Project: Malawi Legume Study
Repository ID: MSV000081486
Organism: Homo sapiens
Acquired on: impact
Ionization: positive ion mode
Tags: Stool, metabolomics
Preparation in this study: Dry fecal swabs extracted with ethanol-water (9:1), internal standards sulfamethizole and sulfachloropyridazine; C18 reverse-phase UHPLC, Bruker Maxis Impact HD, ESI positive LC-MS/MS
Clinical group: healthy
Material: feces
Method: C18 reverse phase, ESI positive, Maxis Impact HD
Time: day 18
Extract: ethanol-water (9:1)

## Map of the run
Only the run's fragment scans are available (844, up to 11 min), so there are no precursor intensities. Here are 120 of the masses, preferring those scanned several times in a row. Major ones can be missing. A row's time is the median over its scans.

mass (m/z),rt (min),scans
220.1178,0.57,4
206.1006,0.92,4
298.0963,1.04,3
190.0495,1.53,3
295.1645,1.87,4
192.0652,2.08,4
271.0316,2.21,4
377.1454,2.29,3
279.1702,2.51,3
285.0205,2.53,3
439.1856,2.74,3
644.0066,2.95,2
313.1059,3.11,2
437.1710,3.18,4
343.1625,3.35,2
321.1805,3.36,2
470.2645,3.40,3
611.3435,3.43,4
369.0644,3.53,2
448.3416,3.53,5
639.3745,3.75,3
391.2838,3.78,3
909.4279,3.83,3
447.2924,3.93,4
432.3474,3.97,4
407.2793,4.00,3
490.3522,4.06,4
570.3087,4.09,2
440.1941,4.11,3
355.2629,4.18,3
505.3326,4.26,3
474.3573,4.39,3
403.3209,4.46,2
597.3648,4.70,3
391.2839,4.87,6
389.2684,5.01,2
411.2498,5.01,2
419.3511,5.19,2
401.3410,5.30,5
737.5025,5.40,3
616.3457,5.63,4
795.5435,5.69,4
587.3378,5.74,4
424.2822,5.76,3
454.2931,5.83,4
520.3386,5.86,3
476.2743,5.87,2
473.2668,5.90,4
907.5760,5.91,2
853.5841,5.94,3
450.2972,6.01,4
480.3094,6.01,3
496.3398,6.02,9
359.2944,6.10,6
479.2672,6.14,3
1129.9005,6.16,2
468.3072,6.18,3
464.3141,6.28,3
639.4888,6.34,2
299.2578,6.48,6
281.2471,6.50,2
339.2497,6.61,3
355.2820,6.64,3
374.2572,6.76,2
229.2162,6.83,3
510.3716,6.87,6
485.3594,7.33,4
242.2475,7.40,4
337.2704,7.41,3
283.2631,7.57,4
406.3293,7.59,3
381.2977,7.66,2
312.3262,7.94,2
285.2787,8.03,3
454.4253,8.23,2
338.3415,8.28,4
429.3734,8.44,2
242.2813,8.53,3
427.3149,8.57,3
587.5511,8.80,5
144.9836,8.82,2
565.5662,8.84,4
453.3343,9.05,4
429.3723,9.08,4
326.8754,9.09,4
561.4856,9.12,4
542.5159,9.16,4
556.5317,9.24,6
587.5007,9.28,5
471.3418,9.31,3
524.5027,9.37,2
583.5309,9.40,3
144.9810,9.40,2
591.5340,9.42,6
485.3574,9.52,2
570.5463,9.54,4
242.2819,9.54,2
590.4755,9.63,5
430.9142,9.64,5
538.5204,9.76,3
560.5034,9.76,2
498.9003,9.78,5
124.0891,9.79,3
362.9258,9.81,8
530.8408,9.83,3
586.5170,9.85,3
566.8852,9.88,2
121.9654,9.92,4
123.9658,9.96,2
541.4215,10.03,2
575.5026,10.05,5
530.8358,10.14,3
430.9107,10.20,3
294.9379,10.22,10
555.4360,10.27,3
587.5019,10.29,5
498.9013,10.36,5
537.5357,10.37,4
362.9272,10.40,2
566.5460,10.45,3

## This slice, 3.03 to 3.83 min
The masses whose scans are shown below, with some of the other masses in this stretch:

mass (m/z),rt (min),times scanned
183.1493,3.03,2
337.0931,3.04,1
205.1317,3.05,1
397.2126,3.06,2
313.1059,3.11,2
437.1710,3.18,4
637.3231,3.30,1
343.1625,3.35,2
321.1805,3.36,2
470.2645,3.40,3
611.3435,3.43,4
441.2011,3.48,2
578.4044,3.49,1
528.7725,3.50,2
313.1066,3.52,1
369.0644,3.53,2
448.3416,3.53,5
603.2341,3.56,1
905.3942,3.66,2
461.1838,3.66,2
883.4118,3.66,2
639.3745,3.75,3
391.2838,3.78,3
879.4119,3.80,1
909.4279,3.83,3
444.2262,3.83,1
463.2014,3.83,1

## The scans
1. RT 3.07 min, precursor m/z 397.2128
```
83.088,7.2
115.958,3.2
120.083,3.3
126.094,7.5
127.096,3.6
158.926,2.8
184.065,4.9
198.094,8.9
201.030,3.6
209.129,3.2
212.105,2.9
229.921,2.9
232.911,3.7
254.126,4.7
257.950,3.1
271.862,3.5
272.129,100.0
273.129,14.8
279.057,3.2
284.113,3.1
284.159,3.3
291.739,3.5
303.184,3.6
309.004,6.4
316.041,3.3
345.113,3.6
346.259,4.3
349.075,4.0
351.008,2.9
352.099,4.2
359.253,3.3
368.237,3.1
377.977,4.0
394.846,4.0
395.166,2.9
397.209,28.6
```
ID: C23H29N2O4+; most likely C23H28N2O4 as [M+H]+. No structure assigned. Estimated probability 0.83.
Peaks:
  m/z 272.129 C16H18NO3+
  m/z 273.129 C20H17O+
  m/z 397.209 C23H29N2O4+ precursor

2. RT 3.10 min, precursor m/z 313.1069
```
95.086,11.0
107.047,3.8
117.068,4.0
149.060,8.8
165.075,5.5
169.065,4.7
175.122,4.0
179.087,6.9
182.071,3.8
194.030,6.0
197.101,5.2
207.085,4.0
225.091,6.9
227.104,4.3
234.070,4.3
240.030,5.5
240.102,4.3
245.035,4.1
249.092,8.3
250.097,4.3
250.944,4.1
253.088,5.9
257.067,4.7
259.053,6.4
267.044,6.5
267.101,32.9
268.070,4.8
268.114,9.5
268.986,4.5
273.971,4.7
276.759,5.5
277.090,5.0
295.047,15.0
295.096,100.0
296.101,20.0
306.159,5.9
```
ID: C18H17O5+; most likely C18H16O5 as [M+H]+. No structure assigned. Estimated probability 0.82.
Peaks:
  m/z 95.086 C7H11+
  m/z 149.060 C9H9O2+
  m/z 169.065 C12H9O+
  m/z 179.087 C14H11+
  m/z 225.091 C15H13O2+
  m/z 249.092 C17H13O2+
  m/z 253.088 C16H13O3+
  m/z 267.101 C17H15O3+
  m/z 295.096 C18H15O4+

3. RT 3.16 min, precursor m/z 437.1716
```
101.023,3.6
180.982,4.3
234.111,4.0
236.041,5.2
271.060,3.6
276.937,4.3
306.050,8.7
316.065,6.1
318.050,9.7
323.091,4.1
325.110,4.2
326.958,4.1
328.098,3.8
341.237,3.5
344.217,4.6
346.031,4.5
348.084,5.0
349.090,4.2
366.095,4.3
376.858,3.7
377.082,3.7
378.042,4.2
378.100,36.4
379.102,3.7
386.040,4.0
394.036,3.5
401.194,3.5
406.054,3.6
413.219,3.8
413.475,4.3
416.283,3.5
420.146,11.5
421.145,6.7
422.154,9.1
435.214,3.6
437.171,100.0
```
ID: Tentative composition C24H25N2O6+. This scan alone may not settle the call. Estimated probability 0.67.
Peaks:
  m/z 101.023 C4H5O3+
  m/z 234.111 C13H16NO3+
  m/z 271.060 C15H11O5+
  m/z 323.091 C19H15O5+
  m/z 328.098 C21H14NO3+
  m/z 348.084 C20H14NO5+
  m/z 366.095 C20H16NO6+
  m/z 378.100 C21H16NO6+
  m/z 420.146 C24H22NO6+
  m/z 437.171 C24H25N2O6+ precursor

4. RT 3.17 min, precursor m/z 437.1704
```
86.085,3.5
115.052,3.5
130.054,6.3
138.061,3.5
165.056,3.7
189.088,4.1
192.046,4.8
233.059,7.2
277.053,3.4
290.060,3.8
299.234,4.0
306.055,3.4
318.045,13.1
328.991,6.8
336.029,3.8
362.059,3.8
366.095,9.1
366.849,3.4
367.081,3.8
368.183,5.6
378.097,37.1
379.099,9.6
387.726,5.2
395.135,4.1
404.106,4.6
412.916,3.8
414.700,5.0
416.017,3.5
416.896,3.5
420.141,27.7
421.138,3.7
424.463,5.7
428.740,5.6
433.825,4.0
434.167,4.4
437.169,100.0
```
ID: Tentative composition C24H25N2O6+. This scan alone may not settle the call. Estimated probability 0.67.
Peaks:
  m/z 189.088 C7H13N2O4+
  m/z 233.059 C16H9O2+
  m/z 366.095 C20H16NO6+
  m/z 378.097 C21H16NO6+
  m/z 420.141 C24H22NO6+
  m/z 421.138 C23H21N2O6+
  m/z 437.169 C24H25N2O6+ precursor

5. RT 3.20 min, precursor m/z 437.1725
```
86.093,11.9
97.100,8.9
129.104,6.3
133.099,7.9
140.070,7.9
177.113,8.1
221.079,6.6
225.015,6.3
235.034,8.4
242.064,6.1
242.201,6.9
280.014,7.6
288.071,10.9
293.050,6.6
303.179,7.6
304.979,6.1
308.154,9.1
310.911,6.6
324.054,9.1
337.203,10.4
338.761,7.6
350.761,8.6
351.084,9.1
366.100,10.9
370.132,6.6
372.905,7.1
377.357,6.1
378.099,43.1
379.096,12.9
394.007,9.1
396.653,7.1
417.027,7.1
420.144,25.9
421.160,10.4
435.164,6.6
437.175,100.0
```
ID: Tentative composition C24H25N2O6+. This scan alone may not settle the call.

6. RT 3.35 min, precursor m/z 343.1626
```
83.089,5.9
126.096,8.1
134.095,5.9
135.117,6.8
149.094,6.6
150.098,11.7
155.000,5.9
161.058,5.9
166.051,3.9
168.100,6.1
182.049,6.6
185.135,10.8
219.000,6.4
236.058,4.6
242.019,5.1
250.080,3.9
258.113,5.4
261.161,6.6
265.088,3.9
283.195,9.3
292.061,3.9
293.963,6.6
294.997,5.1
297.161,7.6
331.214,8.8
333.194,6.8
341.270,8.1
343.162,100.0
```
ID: Tentative composition C19H23N2O4+. This scan alone may not settle the call.

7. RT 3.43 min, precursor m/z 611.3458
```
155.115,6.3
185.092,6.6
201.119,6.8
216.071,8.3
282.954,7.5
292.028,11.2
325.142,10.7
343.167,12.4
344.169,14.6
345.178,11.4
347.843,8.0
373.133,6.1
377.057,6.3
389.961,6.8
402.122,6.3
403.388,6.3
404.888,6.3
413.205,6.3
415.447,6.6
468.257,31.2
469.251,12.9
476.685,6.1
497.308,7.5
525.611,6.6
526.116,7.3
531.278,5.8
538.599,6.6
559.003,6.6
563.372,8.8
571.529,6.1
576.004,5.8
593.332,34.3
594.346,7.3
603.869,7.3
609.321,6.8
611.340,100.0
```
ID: Tentative composition C33H47N4O7+. This scan alone may not settle the call.

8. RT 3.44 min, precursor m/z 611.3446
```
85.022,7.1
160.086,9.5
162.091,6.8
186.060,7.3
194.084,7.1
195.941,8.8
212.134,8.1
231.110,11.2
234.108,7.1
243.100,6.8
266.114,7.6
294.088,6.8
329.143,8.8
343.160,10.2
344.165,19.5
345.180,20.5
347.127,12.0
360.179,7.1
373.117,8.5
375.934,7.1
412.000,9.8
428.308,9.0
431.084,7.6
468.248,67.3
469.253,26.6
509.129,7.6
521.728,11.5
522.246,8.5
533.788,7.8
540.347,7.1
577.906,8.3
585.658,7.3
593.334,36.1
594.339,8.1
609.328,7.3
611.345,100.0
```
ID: C33H47N4O7+; most likely C33H46N4O7 as [M+H]+. No structure assigned. Estimated probability 0.89. Likely class: Tetrapyrroles and derivatives. This scan alone may not settle the call.
Peaks:
  m/z 160.086 C9H10N3+
  m/z 162.091 C10H12NO+
  m/z 186.060 C4H12NO7+
  m/z 231.110 C8H15N4O4+
  m/z 234.108 C8H16N3O5+
  m/z 266.114 C12H16N3O4+
  m/z 294.088 C16H12N3O3+
  m/z 329.143 C13H21N4O6+
  m/z 343.160 C14H23N4O6+
  m/z 344.165 C23H22NO2+
  m/z 347.127 C22H19O4+
  m/z 373.117 C17H17N4O6+
  m/z 428.308 C29H38N3+
  m/z 468.248 C26H34N3O5+
  m/z 522.246 C30H36NO7+
  m/z 540.347 C31H46N3O5+
  m/z 593.334 C33H45N4O6+
  m/z 611.345 C33H47N4O7+ precursor

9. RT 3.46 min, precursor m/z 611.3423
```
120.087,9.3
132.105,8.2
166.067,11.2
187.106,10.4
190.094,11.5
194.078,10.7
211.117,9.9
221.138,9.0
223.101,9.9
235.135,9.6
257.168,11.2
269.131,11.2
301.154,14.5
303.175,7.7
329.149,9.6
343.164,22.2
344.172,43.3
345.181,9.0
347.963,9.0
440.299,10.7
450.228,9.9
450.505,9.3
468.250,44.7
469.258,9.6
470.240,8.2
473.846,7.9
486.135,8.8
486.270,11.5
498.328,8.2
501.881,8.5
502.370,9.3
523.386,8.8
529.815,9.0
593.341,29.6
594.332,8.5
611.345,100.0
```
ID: C33H47N4O7+; most likely C33H46N4O7 as [M+H]+. No structure assigned. Estimated probability 0.86. Likely class: Tetrapyrroles and derivatives. This scan alone may not settle the call.
Peaks:
  m/z 166.067 C12H8N+
  m/z 194.078 C5H12N3O5+
  m/z 235.135 C14H19O3+
  m/z 269.131 C21H17+
  m/z 301.154 C17H21N2O3+
  m/z 303.175 C22H23O+
  m/z 329.149 C18H21N2O4+
  m/z 344.172 C16H26NO7+
  m/z 345.181 C19H25N2O4+
  m/z 440.299 C24H42NO6+
  m/z 450.228 C27H32NO5+
  m/z 469.258 C28H37O6+
  m/z 611.345 C33H47N4O7+ precursor

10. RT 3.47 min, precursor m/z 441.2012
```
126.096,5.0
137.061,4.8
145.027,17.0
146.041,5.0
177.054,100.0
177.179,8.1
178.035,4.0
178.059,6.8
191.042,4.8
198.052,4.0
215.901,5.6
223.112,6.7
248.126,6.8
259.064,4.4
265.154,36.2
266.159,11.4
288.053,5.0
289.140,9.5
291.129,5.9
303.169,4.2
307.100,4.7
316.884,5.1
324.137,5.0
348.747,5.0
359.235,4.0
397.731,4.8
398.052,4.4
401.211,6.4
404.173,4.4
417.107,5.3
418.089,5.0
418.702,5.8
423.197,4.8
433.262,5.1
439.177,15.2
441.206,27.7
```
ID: Likely Diferuloyl putrescine, COc1cc(C=CC(=O)NCCCCNC(=O)C=Cc2ccc(O)c(OC)c2)ccc1O or a close isomer (C24H28N2O6, [M+H]+). Estimated probability 0.75. Likely class: Cinnamic acids and derivatives.
Peaks:
  m/z 177.054 C10H9O3+
  m/z 178.035 C5H8NO6+
  m/z 223.112 C16H15O+
  m/z 265.154 C14H21N2O3+
  m/z 288.053 C14H10NO6+
  m/z 289.140 C12H21N2O6+
  m/z 303.169 C17H23N2O3+
  m/z 324.137 C23H18NO+
  m/z 441.206 C24H29N2O6+ precursor
Candidates for C24H28N2O6 [M+H]+, with the chance of each:
  Diferuloyl putrescine, COc1cc(C=CC(=O)NCCCCNC(=O)C=Cc2ccc(O)c(OC)c2)ccc1O (43%)
  COc1ccc(C=CC(=O)NCCCCNC(=O)C=Cc2ccc(OC)c(O)c2)cc1O (3%)
  other (54%)

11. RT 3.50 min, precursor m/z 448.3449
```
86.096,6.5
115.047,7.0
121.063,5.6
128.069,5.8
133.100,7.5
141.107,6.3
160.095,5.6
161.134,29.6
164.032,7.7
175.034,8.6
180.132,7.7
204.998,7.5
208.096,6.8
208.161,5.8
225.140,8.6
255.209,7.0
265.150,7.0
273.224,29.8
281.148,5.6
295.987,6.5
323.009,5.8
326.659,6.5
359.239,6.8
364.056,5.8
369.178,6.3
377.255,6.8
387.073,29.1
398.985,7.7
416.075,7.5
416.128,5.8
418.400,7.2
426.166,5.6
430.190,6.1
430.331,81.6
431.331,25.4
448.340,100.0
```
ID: Tentative composition C27H46NO4+. Estimated probability 0.77. Likely class: Steroids and steroid derivatives.
Peaks:
  m/z 86.096 C5H12N+
  m/z 133.100 C10H13+
  m/z 161.134 C12H17+
  m/z 208.096 C11H14NO3+
  m/z 430.331 C27H44NO3+
  m/z 448.340 C27H46NO4+ precursor

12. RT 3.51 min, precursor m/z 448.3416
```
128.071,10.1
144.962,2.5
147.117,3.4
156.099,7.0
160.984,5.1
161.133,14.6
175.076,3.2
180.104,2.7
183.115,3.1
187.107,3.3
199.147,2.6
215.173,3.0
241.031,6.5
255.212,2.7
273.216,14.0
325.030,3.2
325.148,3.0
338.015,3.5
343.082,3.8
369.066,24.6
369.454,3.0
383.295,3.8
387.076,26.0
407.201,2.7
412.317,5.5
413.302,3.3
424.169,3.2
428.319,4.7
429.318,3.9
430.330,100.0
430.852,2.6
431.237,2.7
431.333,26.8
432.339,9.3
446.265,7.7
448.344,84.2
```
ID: Tentative composition C27H46NO4+. Estimated probability 0.81. Likely class: Steroids and steroid derivatives.
Peaks:
  m/z 128.071 C6H10NO2+
  m/z 161.133 C12H17+
  m/z 430.330 C27H44NO3+
  m/z 448.344 C27H46NO4+ precursor

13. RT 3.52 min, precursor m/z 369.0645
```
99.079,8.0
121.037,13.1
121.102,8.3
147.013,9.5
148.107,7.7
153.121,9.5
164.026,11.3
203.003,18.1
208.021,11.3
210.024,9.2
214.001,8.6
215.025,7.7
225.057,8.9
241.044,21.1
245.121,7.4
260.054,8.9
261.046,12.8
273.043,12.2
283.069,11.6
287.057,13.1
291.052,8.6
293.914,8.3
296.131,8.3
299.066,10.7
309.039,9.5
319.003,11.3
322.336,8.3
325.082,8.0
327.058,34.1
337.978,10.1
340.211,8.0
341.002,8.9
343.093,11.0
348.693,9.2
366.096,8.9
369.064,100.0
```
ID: Low-mass fragments fit 148.107 C5H14N3O2+, 121.102 C9H13+.

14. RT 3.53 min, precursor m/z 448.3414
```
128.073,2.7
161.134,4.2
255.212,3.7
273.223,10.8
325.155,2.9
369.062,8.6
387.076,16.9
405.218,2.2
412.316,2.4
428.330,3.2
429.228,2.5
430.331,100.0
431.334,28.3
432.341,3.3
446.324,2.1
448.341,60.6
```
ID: Ion formula C27H46NO4+; adduct and structure open. Estimated probability 0.97. Likely class: Steroids and steroid derivatives. This scan alone may not settle the call.
Peaks:
  m/z 273.223 C19H29O+
  m/z 430.331 C27H44NO3+
  m/z 448.341 C27H46NO4+ precursor

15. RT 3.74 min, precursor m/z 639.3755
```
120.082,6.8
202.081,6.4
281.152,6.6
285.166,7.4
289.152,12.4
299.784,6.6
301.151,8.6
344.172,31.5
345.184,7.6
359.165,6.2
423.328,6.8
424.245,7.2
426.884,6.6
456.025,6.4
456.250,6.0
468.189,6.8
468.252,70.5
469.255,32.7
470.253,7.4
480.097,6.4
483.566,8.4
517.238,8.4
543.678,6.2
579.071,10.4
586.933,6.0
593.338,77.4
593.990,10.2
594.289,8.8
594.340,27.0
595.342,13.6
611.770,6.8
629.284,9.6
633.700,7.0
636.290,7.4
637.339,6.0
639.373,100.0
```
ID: C35H51N4O7+; most likely C35H50N4O7 as [M+H]+. No structure assigned. Estimated probability 0.87. Likely class: Tetrapyrroles and derivatives. This scan alone may not settle the call.
Peaks:
  m/z 202.081 C7H12N3O4+
  m/z 289.152 C11H21N4O5+
  m/z 301.151 C12H21N4O5+
  m/z 344.172 C16H26NO7+
  m/z 345.184 C24H25O2+
  m/z 359.165 C24H23O3+
  m/z 423.328 C29H43O2+
  m/z 456.250 C25H34N3O5+
  m/z 468.252 C26H34N3O5+
  m/z 470.253 C27H36NO6+
  m/z 593.338 C33H45N4O6+
  m/z 595.342 C34H47N2O7+
  m/z 639.373 C35H51N4O7+ precursor

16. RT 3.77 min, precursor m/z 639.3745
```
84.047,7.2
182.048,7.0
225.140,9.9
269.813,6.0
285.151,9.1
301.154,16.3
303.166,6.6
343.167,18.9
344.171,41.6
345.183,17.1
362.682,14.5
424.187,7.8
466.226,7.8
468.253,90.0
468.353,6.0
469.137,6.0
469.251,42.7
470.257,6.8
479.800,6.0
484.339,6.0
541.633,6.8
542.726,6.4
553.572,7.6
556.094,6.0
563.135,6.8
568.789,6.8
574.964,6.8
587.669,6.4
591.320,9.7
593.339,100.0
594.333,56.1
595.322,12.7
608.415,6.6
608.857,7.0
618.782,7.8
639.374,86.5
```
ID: C35H51N4O7+; most likely C35H50N4O7 as [M+H]+. No structure assigned. Estimated probability 0.87. Likely class: Tetrapyrroles and derivatives.
Peaks:
  m/z 225.140 C15H17N2+
  m/z 301.154 C17H21N2O3+
  m/z 303.166 C12H23N4O5+
  m/z 344.171 C16H26NO7+
  m/z 424.187 C23H26N3O5+
  m/z 466.226 C27H32NO6+
  m/z 468.253 C26H34N3O5+
  m/z 591.320 C33H43N4O6+
  m/z 639.374 C35H51N4O7+ precursor

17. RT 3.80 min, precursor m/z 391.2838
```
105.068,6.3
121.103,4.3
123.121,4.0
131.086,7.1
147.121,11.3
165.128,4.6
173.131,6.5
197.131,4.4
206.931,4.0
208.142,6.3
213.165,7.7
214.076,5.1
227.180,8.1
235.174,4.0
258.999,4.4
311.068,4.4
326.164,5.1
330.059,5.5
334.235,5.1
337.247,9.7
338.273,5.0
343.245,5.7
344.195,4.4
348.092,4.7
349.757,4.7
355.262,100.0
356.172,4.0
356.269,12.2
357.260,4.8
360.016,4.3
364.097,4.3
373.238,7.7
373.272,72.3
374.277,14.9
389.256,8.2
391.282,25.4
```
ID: C24H39O4+; most likely C24H38O4 as [M+H]+. No structure assigned. Estimated probability 0.82. Likely class: Steroids and steroid derivatives.
Peaks:
  m/z 131.086 C10H11+
  m/z 165.128 C11H17O+
  m/z 173.131 C13H17+
  m/z 197.131 C15H17+
  m/z 213.165 C16H21+
  m/z 227.180 C17H23+
  m/z 355.262 C24H35O2+
  m/z 373.272 C24H37O3+
  m/z 391.282 C24H39O4+ precursor

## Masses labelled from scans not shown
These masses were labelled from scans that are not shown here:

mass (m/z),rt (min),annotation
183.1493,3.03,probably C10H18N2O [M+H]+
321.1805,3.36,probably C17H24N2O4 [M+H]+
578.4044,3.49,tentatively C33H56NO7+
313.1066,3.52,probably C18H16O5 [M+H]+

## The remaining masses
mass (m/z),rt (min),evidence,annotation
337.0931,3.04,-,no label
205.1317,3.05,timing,probably [M+Na]+ of the molecule that gives 183.1493 (C10H18N2O)
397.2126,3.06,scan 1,probably C23H28N2O4 [M+H]+
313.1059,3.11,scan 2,probably C18H16O5 [M+H]+
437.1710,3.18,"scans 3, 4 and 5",tentatively C24H25N2O6+
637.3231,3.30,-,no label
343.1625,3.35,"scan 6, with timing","tentatively C19H23N2O4+, though it may just be [M+Na]+ of the molecule that gives 321.1805 (C17H24N2O4)"
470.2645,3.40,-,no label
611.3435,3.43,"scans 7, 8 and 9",probably C33H46N4O7 [M+H]+
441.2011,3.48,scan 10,"likely Diferuloyl putrescine or an isomer, C24H28N2O6 [M+H]+"
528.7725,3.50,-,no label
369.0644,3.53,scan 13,no label
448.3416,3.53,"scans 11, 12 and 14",tentatively C27H46NO4+
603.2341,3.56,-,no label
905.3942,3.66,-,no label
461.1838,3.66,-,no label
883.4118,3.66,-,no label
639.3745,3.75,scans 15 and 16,probably C35H50N4O7 [M+H]+
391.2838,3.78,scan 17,probably C24H38O4 [M+H]+
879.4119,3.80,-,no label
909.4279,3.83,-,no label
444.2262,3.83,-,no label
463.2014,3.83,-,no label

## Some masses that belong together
- At 3.03 min, 2 masses probably come from one molecule, C10H18N2O: 183.1493 [M+H]+ and 205.1317 [M+Na]+.